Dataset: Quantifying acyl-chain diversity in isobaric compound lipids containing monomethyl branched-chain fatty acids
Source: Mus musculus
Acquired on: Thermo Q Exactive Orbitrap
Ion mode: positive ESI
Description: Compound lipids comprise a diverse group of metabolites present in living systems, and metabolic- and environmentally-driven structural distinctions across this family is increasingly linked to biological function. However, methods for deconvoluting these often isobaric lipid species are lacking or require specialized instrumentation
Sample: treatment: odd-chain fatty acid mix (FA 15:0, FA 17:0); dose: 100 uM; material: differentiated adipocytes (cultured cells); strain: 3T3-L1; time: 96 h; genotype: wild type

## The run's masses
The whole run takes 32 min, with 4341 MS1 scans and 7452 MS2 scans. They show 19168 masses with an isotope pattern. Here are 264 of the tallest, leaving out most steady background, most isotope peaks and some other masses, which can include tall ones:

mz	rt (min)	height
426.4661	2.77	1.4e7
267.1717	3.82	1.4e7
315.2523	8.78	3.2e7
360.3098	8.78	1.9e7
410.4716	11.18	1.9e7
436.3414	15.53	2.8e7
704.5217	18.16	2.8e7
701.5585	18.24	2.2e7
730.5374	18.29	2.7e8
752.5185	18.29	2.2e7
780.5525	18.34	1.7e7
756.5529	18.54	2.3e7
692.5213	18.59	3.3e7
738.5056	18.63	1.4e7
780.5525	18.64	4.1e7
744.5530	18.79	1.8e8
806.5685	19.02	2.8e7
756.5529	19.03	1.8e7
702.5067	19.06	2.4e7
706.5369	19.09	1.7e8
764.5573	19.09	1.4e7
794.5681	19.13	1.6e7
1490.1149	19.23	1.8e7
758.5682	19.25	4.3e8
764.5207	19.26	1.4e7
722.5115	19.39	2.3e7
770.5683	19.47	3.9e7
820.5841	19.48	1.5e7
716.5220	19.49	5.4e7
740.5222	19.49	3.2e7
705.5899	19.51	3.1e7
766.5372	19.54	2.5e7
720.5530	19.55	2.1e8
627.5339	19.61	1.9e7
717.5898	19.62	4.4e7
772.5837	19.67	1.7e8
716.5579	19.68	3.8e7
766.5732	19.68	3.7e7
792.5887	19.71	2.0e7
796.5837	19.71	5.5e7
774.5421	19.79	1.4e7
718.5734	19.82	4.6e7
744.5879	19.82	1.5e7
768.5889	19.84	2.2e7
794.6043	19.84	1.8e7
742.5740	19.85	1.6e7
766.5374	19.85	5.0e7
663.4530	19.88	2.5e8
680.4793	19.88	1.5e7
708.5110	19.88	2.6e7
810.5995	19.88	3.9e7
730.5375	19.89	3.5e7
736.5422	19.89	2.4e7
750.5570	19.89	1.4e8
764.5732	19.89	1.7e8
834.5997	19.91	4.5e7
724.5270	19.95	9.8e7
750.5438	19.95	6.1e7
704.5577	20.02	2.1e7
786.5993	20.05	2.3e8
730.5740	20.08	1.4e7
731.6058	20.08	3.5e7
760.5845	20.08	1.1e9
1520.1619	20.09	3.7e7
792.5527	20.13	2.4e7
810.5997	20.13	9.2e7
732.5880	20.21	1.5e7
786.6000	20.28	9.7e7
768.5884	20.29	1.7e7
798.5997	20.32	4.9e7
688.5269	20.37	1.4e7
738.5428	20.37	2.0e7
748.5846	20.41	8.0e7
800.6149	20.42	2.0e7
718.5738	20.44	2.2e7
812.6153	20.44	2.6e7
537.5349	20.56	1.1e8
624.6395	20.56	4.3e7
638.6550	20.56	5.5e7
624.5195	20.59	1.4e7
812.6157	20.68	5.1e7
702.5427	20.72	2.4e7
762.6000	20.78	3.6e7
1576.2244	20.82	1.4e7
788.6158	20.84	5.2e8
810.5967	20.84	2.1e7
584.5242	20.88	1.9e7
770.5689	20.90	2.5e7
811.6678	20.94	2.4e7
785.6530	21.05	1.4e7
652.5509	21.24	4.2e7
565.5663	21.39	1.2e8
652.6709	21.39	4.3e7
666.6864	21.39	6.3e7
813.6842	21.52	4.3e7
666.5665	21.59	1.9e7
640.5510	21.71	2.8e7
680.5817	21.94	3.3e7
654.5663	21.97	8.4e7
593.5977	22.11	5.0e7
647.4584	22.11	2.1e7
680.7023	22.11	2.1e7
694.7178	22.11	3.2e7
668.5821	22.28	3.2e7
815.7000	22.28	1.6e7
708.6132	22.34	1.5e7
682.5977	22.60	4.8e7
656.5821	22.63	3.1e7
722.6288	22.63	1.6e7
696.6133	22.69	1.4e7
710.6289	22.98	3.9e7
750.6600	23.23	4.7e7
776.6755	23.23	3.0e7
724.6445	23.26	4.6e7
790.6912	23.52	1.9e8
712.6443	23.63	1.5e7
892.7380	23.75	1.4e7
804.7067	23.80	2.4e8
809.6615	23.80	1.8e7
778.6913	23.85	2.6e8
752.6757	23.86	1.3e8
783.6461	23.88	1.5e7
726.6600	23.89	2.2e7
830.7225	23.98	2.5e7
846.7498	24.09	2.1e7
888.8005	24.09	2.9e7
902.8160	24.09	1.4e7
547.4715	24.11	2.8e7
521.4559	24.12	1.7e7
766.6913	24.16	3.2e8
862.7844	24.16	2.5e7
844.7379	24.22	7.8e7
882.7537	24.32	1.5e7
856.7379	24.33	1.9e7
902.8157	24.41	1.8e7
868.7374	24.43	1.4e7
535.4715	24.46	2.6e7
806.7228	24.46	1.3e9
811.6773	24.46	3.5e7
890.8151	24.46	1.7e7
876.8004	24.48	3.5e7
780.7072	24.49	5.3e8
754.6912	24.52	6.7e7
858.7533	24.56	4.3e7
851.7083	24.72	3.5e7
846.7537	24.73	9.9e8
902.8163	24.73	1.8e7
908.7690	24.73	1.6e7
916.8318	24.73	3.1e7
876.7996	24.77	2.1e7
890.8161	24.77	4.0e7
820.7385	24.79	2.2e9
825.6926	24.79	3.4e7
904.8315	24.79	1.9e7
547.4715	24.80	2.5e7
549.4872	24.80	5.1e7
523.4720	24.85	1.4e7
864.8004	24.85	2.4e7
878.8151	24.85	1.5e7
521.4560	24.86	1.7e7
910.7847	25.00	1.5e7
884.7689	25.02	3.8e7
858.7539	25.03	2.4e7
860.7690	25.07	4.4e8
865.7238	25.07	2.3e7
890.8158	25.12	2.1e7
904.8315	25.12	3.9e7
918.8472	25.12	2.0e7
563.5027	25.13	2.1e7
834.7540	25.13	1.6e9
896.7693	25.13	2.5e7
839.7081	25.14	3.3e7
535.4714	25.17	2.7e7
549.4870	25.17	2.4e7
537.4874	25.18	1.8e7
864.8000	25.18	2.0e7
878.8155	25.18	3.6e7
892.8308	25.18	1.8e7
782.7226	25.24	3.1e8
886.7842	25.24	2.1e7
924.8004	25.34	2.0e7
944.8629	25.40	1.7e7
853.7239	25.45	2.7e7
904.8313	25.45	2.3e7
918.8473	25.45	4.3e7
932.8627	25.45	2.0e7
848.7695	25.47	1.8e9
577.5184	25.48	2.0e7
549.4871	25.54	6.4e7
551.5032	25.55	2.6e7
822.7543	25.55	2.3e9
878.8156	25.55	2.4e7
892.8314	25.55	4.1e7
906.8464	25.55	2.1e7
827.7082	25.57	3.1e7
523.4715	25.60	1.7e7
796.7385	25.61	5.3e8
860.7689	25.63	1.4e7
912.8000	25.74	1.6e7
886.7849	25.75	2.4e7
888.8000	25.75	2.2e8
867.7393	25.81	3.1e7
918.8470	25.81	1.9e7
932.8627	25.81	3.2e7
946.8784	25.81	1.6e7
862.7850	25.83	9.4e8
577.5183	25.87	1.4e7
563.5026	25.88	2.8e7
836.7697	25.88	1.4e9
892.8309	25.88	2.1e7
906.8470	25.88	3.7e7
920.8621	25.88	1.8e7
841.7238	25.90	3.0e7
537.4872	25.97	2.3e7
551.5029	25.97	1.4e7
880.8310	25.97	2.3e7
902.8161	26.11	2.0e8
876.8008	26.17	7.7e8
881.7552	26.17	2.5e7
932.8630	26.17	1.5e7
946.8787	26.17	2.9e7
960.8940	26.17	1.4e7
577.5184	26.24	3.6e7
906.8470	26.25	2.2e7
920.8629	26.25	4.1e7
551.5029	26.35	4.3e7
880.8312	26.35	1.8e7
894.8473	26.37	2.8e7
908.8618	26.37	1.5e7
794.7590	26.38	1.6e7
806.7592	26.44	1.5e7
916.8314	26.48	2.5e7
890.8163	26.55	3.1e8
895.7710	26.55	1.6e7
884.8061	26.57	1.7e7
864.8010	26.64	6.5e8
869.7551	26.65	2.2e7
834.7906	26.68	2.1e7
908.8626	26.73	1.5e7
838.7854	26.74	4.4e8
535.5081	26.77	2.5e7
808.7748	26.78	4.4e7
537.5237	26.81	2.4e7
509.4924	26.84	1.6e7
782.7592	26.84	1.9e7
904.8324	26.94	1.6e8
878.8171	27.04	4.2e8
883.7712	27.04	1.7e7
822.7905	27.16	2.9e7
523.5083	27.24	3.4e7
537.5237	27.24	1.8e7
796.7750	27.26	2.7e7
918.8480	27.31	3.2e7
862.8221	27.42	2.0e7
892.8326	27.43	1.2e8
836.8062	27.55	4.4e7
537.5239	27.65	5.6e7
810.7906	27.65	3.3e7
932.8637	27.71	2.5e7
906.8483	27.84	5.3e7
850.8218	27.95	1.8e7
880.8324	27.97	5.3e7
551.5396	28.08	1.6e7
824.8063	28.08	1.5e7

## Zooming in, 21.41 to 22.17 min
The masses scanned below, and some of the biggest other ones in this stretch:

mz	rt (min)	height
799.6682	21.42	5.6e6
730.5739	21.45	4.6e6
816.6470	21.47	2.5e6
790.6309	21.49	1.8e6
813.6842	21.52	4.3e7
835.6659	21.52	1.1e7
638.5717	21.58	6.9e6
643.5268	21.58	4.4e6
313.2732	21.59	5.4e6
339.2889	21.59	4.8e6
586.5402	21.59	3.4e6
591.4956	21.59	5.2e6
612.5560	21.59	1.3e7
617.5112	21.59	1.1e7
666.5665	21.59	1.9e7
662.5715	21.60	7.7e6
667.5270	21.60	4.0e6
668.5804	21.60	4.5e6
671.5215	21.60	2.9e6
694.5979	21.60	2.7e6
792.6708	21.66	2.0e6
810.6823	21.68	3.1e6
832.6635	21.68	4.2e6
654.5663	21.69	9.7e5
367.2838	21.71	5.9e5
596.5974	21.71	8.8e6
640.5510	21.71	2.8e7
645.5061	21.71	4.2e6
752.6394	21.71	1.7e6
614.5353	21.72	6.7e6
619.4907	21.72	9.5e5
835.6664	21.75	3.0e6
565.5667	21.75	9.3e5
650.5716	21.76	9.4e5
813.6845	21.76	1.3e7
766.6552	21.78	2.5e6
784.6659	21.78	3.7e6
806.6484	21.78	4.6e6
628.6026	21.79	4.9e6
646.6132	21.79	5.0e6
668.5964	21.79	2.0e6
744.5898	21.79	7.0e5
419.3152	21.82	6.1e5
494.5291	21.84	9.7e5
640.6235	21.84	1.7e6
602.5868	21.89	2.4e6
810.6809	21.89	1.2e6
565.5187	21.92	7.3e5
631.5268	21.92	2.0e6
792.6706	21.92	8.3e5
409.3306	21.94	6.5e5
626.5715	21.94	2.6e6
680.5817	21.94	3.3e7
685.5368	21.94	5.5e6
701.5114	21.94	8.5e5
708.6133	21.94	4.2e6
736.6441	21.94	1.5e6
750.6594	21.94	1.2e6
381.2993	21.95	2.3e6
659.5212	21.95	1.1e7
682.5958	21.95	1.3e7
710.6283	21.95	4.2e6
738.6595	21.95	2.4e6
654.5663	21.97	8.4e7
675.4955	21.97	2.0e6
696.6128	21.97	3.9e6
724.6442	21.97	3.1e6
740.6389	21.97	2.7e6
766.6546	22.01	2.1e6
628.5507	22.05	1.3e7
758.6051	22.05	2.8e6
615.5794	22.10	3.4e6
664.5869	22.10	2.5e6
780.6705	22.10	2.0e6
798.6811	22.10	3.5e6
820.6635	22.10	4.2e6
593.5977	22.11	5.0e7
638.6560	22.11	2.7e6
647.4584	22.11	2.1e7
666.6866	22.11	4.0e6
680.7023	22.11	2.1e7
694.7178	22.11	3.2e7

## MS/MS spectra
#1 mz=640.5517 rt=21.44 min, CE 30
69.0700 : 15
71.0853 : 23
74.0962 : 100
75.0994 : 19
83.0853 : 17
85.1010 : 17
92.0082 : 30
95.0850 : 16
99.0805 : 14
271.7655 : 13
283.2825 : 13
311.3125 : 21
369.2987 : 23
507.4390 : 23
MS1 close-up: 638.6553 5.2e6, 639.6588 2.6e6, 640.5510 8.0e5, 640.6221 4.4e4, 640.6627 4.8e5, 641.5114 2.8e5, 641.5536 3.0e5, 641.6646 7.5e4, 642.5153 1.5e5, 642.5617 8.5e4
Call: The ion is C38H74NO6+. A better scan would help confirm this. Estimated probability 0.91.
Peak formulas, by exact mass: 507.4390 C32H59O4+ | 369.2987 C22H41O4+ | 99.0805 C6H11O+ | 95.0850 C7H11+ | 85.1010 C6H13+ | 83.0853 C6H11+ | 71.0853 C5H11+ | 69.0700 C5H9+

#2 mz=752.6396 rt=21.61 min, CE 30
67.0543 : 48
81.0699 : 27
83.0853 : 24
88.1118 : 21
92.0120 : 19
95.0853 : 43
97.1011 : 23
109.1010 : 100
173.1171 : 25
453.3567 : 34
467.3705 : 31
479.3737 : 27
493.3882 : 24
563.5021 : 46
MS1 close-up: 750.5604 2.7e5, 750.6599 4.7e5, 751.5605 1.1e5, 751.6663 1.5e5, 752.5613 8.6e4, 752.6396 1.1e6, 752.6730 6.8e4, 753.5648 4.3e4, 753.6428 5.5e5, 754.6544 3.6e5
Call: Best ion formula, uncertain: C45H86NO7+. Estimated probability 0.84. Likely class: Glycerolipids.
Peak formulas, by exact mass: 563.5021 C36H67O4+ | 493.3882 C30H53O5+ | 467.3705 C28H51O5+ | 453.3567 C27H49O5+ | 173.1171 C9H17O3+ | 109.1010 C8H13+ | 97.1011 C7H13+ | 95.0853 C7H11+ | 83.0853 C6H11+ | 81.0699 C6H9+ | 67.0543 C5H7+

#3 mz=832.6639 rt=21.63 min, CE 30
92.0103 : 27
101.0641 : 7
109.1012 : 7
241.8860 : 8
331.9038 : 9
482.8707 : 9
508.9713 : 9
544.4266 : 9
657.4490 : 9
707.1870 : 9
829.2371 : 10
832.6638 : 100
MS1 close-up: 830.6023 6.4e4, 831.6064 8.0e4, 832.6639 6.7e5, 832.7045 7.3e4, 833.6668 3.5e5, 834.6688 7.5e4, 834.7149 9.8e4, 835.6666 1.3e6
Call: The ion is C48H91NNaO8+. Another ion of the same compound would help confirm this.

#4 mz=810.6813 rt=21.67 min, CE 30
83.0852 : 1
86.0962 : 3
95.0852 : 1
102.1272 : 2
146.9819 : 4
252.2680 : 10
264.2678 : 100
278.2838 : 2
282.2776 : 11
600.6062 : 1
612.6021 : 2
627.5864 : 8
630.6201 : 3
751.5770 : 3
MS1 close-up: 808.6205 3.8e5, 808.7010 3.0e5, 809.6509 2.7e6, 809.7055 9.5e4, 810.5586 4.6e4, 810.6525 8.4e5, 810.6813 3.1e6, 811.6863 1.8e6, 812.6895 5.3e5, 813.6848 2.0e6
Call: hexosylceramide; HexCer 18:1;O2/24:1; C48H91NO8; [M+H]+.
Peak formulas, by exact mass: 282.2776 C18H36NO+ | 264.2678 C18H34N+ | 252.2680 C17H34N+

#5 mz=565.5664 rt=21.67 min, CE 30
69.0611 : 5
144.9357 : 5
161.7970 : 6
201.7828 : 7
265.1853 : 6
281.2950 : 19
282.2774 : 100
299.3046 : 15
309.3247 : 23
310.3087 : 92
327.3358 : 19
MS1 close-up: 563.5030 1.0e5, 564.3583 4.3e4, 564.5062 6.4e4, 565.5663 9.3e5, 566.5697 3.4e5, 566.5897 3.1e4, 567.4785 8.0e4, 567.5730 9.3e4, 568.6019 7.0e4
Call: The ion is C36H73N2O2+. Estimated probability 1.00.
Peak formulas, by exact mass: 327.3358 C20H43N2O+ | 310.3087 C20H40NO+ | 309.3247 C20H41N2+ | 299.3046 C18H39N2O+ | 281.2950 C18H37N2+

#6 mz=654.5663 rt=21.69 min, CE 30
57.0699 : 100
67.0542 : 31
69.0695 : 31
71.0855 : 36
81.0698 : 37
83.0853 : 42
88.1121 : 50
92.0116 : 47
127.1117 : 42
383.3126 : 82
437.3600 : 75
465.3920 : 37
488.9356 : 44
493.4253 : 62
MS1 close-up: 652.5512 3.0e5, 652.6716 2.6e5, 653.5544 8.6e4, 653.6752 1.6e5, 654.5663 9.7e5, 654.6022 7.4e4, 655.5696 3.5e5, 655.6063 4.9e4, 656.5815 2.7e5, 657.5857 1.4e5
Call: Best ion formula, uncertain: C39H76NO6+. Estimated probability 0.80.
Peak formulas, by exact mass: 493.4253 C31H57O4+ | 465.3920 C29H53O4+ | 437.3600 C27H49O4+ | 127.1117 C8H15O+ | 83.0853 C6H11+ | 81.0698 C6H9+ | 71.0855 C5H11+ | 69.0695 C5H9+ | 67.0542 C5H7+ | 57.0699 C4H9+

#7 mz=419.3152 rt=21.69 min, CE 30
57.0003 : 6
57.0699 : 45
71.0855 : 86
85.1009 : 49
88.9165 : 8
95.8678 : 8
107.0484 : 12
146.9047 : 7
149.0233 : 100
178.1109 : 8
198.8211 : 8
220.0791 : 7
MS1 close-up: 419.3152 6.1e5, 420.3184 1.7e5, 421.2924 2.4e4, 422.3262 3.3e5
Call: Likely formula C26H42O4 ([M+H]+, ion C26H43O4+). Estimated probability 0.96. Likely class: Benzene and substituted derivatives.
Peak formulas, by exact mass: 149.0233 C8H5O3+ | 107.0484 C7H7O+ | 85.1009 C6H13+ | 71.0855 C5H11+ | 57.0699 C4H9+

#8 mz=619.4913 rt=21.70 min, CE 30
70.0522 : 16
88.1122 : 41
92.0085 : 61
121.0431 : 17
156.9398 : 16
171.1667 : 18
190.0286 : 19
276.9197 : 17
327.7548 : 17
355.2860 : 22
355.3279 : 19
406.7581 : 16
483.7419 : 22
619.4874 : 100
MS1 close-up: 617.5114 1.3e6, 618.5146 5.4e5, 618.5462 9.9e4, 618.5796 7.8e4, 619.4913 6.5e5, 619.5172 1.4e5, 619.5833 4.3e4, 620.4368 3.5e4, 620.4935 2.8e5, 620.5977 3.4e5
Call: The ion is C36H68NaO6+. Another ion of the same compound would help confirm this. Much of the strong signal is not assigned to this ion.

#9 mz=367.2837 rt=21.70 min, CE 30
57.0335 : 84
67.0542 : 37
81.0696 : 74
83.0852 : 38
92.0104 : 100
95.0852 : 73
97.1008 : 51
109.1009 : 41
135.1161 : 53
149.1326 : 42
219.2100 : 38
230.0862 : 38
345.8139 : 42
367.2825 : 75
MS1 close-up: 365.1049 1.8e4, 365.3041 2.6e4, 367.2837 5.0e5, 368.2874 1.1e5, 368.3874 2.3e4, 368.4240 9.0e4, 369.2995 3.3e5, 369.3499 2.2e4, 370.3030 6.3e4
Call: Best ion formula, uncertain: C22H39O4+. Estimated probability 0.79.
Peak formulas, by exact mass: 367.2825 precursor | 219.2100 C16H27+ | 149.1326 C11H17+ | 135.1161 C10H15+ | 109.1009 C8H13+ | 97.1008 C7H13+ | 95.0852 C7H11+ | 83.0852 C6H11+ | 81.0696 C6H9+ | 67.0542 C5H7+ | 57.0335 C3H5O+

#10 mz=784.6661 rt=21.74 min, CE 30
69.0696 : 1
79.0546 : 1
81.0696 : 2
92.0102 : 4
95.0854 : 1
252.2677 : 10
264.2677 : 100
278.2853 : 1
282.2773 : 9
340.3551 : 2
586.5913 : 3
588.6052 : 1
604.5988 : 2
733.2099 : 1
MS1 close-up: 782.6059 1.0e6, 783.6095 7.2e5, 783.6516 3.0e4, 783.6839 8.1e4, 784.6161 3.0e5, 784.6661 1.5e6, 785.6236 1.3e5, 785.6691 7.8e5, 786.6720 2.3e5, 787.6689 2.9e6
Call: hexosylceramide; HexCer 18:1;O2/22:0; C46H89NO8; [M+H]+.
Peak formulas, by exact mass: 264.2677 C18H34N+ | 252.2677 C17H34N+

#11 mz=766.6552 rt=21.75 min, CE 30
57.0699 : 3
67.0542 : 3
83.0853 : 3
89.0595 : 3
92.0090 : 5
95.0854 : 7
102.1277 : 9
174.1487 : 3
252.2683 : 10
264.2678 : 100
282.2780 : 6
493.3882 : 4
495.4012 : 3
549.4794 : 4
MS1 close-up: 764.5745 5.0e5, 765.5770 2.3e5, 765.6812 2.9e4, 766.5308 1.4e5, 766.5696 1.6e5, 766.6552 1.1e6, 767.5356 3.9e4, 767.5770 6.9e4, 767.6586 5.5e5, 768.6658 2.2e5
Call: Probably HexCer 40:1;O2, C46H89NO8, as [M+H-H2O]+. Estimated probability 0.80.
Peak formulas, by exact mass: 282.2780 C18H36NO+ | 264.2678 C18H34N+ | 252.2683 C17H34N+ | 102.1277 C6H16N+ | 95.0854 C7H11+

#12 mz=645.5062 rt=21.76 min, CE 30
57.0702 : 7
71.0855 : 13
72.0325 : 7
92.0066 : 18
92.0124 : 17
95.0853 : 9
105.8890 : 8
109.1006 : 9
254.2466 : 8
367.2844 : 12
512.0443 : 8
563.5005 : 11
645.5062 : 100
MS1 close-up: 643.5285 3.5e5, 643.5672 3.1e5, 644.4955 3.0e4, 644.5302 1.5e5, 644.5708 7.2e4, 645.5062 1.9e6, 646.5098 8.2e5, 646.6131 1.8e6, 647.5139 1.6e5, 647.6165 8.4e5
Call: The ion is C38H70NaO6+. Another ion of the same compound would help confirm this.

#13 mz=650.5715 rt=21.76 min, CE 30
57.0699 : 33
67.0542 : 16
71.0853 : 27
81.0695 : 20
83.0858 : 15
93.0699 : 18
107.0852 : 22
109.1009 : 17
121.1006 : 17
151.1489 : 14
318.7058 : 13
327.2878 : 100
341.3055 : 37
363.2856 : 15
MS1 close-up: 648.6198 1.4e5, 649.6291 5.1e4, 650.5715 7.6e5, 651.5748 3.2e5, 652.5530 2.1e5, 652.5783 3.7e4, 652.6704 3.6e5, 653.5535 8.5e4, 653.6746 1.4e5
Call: Best ion formula, uncertain: C40H76NO5+.
Peak formulas, by exact mass: 327.2878 C20H39O3+ | 121.1006 C9H13+ | 109.1009 C8H13+ | 107.0852 C8H11+ | 93.0699 C7H9+ | 83.0858 C6H11+ | 81.0695 C6H9+ | 71.0853 C5H11+ | 67.0542 C5H7+ | 57.0699 C4H9+

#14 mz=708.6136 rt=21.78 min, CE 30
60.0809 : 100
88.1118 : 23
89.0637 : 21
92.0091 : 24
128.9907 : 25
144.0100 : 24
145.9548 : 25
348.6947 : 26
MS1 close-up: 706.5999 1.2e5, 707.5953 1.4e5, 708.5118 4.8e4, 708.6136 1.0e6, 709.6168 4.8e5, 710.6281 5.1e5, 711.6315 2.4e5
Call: Best ion formula, uncertain: C43H82NO6+.

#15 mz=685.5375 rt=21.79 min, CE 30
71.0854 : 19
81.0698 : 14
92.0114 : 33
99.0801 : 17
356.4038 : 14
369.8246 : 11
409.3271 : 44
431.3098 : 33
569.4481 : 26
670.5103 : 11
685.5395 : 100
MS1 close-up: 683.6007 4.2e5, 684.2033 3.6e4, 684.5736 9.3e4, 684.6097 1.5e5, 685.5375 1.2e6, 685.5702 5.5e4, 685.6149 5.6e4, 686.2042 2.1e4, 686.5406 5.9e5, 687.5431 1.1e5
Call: The ion is C41H74NaO6+. Another ion of the same compound would help confirm this.

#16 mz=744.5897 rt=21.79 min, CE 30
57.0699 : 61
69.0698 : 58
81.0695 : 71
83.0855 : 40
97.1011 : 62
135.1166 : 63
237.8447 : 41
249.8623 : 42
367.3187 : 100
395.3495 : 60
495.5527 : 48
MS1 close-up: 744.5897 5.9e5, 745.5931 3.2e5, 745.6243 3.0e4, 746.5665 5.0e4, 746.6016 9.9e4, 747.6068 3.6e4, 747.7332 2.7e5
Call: Best ion formula, uncertain: C42H83NO7P+. Estimated probability 0.76. Likely class: Glycerophospholipids.
Peak formulas, by exact mass: 367.3187 C23H43O3+ | 135.1166 C10H15+ | 97.1011 C7H13+ | 83.0855 C6H11+ | 81.0695 C6H9+ | 69.0698 C5H9+ | 57.0699 C4H9+

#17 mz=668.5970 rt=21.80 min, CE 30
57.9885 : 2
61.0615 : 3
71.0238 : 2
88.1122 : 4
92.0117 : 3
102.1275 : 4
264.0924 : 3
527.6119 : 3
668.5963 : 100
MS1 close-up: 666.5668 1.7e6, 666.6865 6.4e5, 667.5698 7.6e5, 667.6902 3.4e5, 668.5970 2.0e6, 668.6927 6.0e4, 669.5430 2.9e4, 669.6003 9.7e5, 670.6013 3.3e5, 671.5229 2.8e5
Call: Best ion formula, uncertain: C42H79NNaO3+. Another ion of the same compound would help confirm this.

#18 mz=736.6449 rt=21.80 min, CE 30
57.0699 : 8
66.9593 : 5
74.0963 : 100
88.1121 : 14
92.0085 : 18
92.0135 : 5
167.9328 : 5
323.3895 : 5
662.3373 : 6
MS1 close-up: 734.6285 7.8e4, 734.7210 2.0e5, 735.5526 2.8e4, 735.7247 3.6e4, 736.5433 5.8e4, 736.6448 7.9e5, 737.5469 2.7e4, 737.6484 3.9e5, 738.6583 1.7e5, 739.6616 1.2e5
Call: Best ion formula, uncertain: C45H86NO6+. Estimated probability 0.67.
Peak formulas, by exact mass: 88.1121 C5H14N+ | 74.0963 C4H12N+ | 57.0699 C4H9+

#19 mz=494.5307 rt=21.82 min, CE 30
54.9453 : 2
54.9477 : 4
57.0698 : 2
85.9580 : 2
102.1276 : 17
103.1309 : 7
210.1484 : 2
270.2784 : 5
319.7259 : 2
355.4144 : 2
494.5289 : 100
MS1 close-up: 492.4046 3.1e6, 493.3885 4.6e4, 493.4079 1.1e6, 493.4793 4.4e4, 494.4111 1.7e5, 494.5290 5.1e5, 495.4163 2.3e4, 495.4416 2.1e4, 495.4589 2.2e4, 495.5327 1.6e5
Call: Fragments with one fitting formula: 102.1276 C6H16N+, 57.0698 C4H9+.

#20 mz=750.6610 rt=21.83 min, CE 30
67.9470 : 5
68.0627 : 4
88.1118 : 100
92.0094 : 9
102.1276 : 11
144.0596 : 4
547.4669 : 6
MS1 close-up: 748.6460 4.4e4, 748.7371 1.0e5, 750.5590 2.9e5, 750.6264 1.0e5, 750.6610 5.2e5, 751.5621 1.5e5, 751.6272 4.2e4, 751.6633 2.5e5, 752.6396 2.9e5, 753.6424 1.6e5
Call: Best ion formula, uncertain: C46H88NO6+. Estimated probability 0.70.

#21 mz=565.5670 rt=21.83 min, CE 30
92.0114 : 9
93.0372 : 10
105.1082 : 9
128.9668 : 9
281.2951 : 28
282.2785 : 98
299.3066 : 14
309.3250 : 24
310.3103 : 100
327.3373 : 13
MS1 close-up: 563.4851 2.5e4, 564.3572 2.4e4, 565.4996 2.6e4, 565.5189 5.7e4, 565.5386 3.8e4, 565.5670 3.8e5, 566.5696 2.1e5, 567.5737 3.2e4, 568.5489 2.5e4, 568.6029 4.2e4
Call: Tentatively N-[2-(hexadecanoylamino)ethyl]octadecanamide, CCCCCCCCCCCCCCCCCC(=O)NCCNC(=O)CCCCCCCCCCCCCCC or a related isomer (C36H72N2O2, [M+H]+). Estimated probability 0.63. Likely class: Fatty Acyls.
Peak formulas, by exact mass: 327.3373 C20H43N2O+ | 310.3103 C20H40NO+ | 309.3250 C20H41N2+ | 282.2785 C18H36NO+ | 281.2951 C18H37N2+

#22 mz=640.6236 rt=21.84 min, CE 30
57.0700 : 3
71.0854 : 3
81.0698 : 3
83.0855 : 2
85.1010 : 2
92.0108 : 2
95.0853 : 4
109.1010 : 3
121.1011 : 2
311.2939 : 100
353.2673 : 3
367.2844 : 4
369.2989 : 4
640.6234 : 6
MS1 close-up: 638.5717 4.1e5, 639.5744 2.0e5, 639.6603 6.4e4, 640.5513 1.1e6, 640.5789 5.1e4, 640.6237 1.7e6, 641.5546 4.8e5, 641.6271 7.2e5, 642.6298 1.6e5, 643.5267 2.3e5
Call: Best ion formula, uncertain: C40H82NO4+.
Peak formulas, by exact mass: 640.6234 precursor | 311.2939 C20H39O2+ | 95.0853 C7H11+

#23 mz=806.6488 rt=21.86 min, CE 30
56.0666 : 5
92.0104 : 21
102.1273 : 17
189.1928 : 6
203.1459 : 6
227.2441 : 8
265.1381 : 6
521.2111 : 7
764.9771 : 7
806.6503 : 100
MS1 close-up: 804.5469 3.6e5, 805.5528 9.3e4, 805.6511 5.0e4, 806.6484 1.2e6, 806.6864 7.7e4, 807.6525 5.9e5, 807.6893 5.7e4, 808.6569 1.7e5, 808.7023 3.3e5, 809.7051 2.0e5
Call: Elutes with scan 10, and the two masses fit one molecule, C46H89NO8, as [M+H]+ there and [M+Na]+ here. So this ion is probably C46H89NNaO8+.

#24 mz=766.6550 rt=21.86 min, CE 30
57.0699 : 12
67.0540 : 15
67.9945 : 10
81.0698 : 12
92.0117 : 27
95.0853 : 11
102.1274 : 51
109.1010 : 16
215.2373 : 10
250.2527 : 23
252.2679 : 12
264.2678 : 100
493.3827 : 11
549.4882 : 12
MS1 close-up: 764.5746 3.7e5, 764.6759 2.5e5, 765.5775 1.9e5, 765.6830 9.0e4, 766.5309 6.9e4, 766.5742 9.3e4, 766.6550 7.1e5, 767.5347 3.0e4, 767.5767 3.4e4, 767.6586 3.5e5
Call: Probably HexCer 40:1;O2, C46H89NO8, as [M+H-H2O]+. Estimated probability 0.78.
Peak formulas, by exact mass: 549.4882 C35H65O4+ | 264.2678 C18H34N+ | 252.2679 C17H34N+ | 250.2527 C17H32N+ | 215.2373 C14H31O+ | 109.1010 C8H13+ | 102.1274 C6H16N+ | 95.0853 C7H11+ | 81.0698 C6H9+ | 67.0540 C5H7+ | 57.0699 C4H9+

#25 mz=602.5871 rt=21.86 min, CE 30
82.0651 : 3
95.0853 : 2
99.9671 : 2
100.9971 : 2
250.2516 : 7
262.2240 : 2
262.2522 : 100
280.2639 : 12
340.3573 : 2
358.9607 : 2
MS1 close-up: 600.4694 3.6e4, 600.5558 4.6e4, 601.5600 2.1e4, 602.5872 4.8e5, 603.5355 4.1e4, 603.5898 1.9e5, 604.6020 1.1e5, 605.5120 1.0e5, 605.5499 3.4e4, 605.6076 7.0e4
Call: A weak lead: Cer 40:2;O2, C40H77NO3, [M+H-H2O]+. Estimated probability 0.66.
Peak formulas, by exact mass: 262.2522 C18H32N+ | 250.2516 C17H32N+

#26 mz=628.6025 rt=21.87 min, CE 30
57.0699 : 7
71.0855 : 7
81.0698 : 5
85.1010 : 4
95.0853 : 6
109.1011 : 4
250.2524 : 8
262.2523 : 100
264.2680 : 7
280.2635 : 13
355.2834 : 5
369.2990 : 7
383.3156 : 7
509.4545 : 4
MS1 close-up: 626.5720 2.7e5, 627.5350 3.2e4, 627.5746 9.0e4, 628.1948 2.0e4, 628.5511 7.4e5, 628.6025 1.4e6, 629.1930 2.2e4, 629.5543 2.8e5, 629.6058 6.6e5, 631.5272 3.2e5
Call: A weak lead: Cer 42:3;O2, C42H79NO3, [M+H-H2O]+. Estimated probability 0.54.
Peak formulas, by exact mass: 280.2635 C18H34NO+ | 264.2680 C18H34N+ | 262.2523 C18H32N+ | 250.2524 C17H32N+ | 95.0853 C7H11+ | 81.0698 C6H9+ | 71.0855 C5H11+ | 57.0699 C4H9+

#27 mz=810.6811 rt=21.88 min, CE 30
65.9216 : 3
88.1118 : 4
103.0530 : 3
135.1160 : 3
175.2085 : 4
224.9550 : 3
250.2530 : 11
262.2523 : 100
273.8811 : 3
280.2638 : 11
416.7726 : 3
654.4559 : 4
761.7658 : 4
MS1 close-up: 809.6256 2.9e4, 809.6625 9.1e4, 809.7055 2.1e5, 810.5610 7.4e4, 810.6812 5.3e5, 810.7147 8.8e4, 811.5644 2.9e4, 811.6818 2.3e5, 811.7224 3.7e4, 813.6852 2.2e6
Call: Probably HexCer 42:2;O2, C48H91NO8, as [M+H]+. Estimated probability 0.74.
Peak formulas, by exact mass: 280.2638 C18H34NO+ | 262.2523 C18H32N+ | 250.2530 C17H32N+ | 88.1118 C5H14N+

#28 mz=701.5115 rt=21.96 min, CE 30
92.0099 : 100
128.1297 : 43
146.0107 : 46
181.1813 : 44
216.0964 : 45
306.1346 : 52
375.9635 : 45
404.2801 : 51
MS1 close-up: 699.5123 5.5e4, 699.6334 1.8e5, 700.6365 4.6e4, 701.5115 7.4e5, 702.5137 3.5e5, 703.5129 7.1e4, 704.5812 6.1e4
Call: Elutes with scan 15, and the two masses fit one molecule, C41H74O6, as [M+Na]+ there and [M+K]+ here. The ion is then C41H74KO6+.

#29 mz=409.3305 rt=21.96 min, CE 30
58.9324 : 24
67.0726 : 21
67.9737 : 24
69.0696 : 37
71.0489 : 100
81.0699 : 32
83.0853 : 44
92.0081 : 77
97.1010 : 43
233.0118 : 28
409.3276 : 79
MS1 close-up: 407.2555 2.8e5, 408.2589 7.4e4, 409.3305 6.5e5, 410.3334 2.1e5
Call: Fragments with one fitting formula: 97.1010 C7H13+, 83.0853 C6H11+, 81.0699 C6H9+, 71.0489 C4H7O+, 69.0696 C5H9+.

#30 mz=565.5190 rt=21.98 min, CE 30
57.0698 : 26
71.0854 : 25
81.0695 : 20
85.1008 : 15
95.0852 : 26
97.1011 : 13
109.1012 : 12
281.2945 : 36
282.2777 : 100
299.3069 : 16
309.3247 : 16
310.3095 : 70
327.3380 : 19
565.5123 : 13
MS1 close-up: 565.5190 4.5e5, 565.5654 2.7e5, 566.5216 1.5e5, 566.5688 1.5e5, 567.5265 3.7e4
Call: Best ion formula, uncertain: C36H69O4+. This spectrum alone may not be enough to confirm it. Much of the strong signal is not assigned to this ion.

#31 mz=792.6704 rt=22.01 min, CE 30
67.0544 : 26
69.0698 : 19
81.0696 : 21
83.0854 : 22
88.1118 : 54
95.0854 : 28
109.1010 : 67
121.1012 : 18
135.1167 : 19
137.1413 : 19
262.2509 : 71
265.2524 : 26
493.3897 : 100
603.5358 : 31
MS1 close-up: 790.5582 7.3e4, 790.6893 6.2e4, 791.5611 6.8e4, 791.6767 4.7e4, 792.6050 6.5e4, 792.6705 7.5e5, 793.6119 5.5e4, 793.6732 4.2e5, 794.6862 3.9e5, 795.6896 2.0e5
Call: Best ion formula, uncertain: C48H90NO7+. A better scan would help confirm this. Estimated probability 0.87.
Peak formulas, by exact mass: 265.2524 C18H33O+ | 135.1167 C10H15+ | 121.1012 C9H13+ | 109.1010 C8H13+ | 95.0854 C7H11+ | 88.1118 C5H14N+ | 83.0854 C6H11+ | 81.0696 C6H9+ | 69.0698 C5H9+ | 67.0544 C5H7+

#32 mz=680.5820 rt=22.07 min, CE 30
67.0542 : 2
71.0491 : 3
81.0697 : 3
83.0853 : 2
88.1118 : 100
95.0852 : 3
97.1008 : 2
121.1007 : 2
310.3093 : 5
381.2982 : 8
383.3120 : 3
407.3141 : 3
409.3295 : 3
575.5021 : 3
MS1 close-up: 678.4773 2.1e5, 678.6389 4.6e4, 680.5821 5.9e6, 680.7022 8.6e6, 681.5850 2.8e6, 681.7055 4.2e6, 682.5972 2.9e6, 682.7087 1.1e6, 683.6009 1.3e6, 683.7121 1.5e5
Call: This mass peaks at the same time as that of scan 15, and the two masses fit one molecule, C41H74O6, as [M+Na]+ there and [M+NH4]+ here. That would make the ion C41H78NO6+.
Peak formulas, by exact mass: 381.2982 C23H41O4+ | 310.3093 C20H40NO+

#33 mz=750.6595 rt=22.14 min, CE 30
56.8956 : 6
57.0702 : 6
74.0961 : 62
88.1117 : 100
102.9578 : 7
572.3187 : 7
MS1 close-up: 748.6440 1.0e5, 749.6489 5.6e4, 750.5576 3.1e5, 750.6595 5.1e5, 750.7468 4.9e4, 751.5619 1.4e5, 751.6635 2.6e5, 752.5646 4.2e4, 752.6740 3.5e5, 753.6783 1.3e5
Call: Precursor ion composition C46H88NO6+; no structure assigned.
Peak formulas, by exact mass: 57.0702 C4H9+

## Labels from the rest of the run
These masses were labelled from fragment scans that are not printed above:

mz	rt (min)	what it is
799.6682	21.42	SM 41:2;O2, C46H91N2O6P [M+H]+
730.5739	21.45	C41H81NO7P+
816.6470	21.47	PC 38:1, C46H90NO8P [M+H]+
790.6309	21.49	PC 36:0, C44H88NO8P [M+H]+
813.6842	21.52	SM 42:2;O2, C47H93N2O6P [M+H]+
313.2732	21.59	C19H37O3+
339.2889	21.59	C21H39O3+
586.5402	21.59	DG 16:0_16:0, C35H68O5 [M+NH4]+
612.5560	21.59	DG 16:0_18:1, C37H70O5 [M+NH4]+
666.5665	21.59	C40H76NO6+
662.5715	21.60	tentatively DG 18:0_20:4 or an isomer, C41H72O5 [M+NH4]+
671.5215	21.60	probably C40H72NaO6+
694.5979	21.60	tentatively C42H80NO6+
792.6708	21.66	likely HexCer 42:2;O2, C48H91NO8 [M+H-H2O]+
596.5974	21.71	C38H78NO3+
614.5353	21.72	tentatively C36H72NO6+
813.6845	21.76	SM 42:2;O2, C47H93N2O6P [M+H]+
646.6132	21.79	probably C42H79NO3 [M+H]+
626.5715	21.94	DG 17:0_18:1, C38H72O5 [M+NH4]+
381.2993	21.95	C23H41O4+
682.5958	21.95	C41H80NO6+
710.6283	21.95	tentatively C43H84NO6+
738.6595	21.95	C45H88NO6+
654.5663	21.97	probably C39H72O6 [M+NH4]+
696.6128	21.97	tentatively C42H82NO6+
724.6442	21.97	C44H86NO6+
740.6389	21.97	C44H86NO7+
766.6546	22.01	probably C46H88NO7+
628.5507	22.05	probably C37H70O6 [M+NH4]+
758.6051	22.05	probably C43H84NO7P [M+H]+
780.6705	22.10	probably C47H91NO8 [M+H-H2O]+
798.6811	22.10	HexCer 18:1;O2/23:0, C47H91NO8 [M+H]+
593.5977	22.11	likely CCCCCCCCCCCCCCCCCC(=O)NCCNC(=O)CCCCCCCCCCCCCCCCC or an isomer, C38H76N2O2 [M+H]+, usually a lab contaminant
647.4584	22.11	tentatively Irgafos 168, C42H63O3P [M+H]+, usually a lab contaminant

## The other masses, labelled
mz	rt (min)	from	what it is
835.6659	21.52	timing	probably [M+Na]+ of the molecule that gives 813.6842 (SM 42:2;O2)
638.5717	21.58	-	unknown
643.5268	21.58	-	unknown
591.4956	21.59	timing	probably [M+Na]+ of the molecule that gives 586.5402 (DG 16:0_16:0)
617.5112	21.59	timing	probably [M+Na]+ of the molecule that gives 612.5560 (DG 16:0_18:1)
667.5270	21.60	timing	probably [M+Na]+ of the molecule that gives 662.5715 (tentatively DG 18:0_20:4 or an isomer)
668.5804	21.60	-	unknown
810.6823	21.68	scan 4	HexCer 18:1;O2/24:1, C48H91NO8 [M+H]+
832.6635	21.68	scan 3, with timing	probably [M+Na]+ of the molecule that gives 810.6823 (HexCer 18:1;O2/24:1)
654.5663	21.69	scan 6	tentatively C39H76NO6+
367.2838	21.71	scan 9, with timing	C22H39O4+, probably an in-source fragment of the molecule that gives 645.5061 (C38H70NaO6+)
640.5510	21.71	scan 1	probably C38H74NO6+
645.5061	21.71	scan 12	probably C38H70NaO6+
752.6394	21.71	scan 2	tentatively C45H86NO7+
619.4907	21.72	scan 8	probably C36H68NaO6+ (the spectrum may be mixed)
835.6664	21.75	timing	probably [M+Na]+ of the molecule that gives 813.6845 (SM 42:2;O2)
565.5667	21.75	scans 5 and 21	tentatively N-[2-(hexadecanoylamino)ethyl]octadecanamide or an isomer, C36H72N2O2 [M+H]+, usually a lab contaminant
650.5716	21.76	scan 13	tentatively C40H76NO5+
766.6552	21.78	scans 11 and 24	likely HexCer 40:1;O2, C46H89NO8 [M+H-H2O]+
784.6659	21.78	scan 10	HexCer 18:1;O2/22:0, C46H89NO8 [M+H]+
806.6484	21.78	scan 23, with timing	probably [M+Na]+ of the molecule that gives 784.6659 (HexCer 18:1;O2/22:0)
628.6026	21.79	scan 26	tentatively Cer 42:3;O2, C42H79NO3 [M+H-H2O]+
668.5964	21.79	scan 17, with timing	probably [M+Na]+ of the molecule that gives 646.6132 (C42H79NO3)
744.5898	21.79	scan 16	tentatively C42H83NO7P+
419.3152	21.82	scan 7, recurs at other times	probably C26H42O4 [M+H]+ (perhaps background, or a peak's tail)
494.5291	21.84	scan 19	unknown
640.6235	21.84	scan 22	tentatively C40H82NO4+
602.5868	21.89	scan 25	tentatively Cer 40:2;O2, C40H77NO3 [M+H-H2O]+
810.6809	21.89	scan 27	likely HexCer 42:2;O2, C48H91NO8 [M+H]+
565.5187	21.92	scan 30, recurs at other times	tentatively C36H69O4+ (the spectrum may be mixed) (perhaps background, or a peak's tail)
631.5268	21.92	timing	probably [M+Na]+ of the molecule that gives 626.5715 (DG 17:0_18:1)
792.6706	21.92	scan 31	tentatively C48H90NO7+
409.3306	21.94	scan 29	unknown
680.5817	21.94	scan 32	C41H78NO6+, which with 685.5368 and 701.5114 fits [M+NH4]+ of C41H74O6
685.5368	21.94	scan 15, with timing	probably [M+Na]+ of the molecule that gives 680.5817 (C41H74O6)
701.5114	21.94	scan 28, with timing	probably [M+K]+ of the molecule that gives 680.5817 (C41H74O6)
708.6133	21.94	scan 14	tentatively C43H82NO6+
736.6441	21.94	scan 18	tentatively C45H86NO6+
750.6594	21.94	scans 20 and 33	tentatively C46H88NO6+
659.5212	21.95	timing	probably [M+Na]+ of the molecule that gives 654.5663 (C39H72O6)
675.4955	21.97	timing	probably [M+K]+ of the molecule that gives 654.5663 (C39H72O6)
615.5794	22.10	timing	probably [M+Na]+ of the molecule that gives 593.5977 (C38H76N2O2), usually a lab contaminant
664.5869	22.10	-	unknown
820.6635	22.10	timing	probably [M+Na]+ of the molecule that gives 798.6811 (HexCer 18:1;O2/23:0)
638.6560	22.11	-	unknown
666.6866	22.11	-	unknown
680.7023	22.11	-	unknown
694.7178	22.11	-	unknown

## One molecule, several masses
- At 21.52 min, 2 masses probably come from one molecule, SM 42:2;O2 (C47H93N2O6P): 813.6842 [M+H]+ and 835.6659 [M+Na]+.
- At 21.59 min, 2 masses probably come from one molecule, DG 16:0_18:1 (C37H70O5): 612.5560 [M+NH4]+ and 617.5112 [M+Na]+.
- At 21.59 min, 2 masses probably come from one molecule, DG 16:0_16:0 (C35H68O5): 586.5402 [M+NH4]+ and 591.4956 [M+Na]+.
- At 21.60 min, 2 masses probably come from one molecule, tentatively DG 18:0_20:4 or an isomer (C41H72O5): 662.5715 [M+NH4]+ and 667.5270 [M+Na]+.
- At 21.68 min, 2 masses probably come from one molecule, HexCer 18:1;O2/24:1 (C48H91NO8): 810.6823 [M+H]+ and 832.6635 [M+Na]+.
- At 21.76 min, 2 masses probably come from one molecule, SM 42:2;O2 (C47H93N2O6P): 813.6845 [M+H]+ and 835.6664 [M+Na]+.
- At 21.78 min, 2 masses probably come from one molecule, HexCer 18:1;O2/22:0 (C46H89NO8): 784.6659 [M+H]+ and 806.6484 [M+Na]+.
- At 21.79 min, 2 masses probably come from one molecule, C42H79NO3: 646.6132 [M+H]+ and 668.5964 [M+Na]+.
- At 21.94 min, 2 masses probably come from one molecule, DG 17:0_18:1 (C38H72O5): 626.5715 [M+NH4]+ and 631.5268 [M+Na]+.
- At 21.94 min, 3 masses probably come from one molecule, C41H74O6: 680.5817 [M+NH4]+, 685.5368 [M+Na]+ and 701.5114 [M+K]+.
- At 21.97 min, 3 masses probably come from one molecule, C39H72O6: 654.5663 [M+NH4]+, 659.5212 [M+Na]+ and 675.4955 [M+K]+.
- At 22.10 min, 2 masses probably come from one molecule, HexCer 18:1;O2/23:0 (C47H91NO8): 798.6811 [M+H]+ and 820.6635 [M+Na]+.
- At 22.11 min, 2 masses probably come from one molecule, likely CCCCCCCCCCCCCCCCCC(=O)NCCNC(=O)CCCCCCCCCCCCCCCCC or an isomer (C38H76N2O2), usually a lab contaminant: 593.5977 [M+H]+ and 615.5794 [M+Na]+.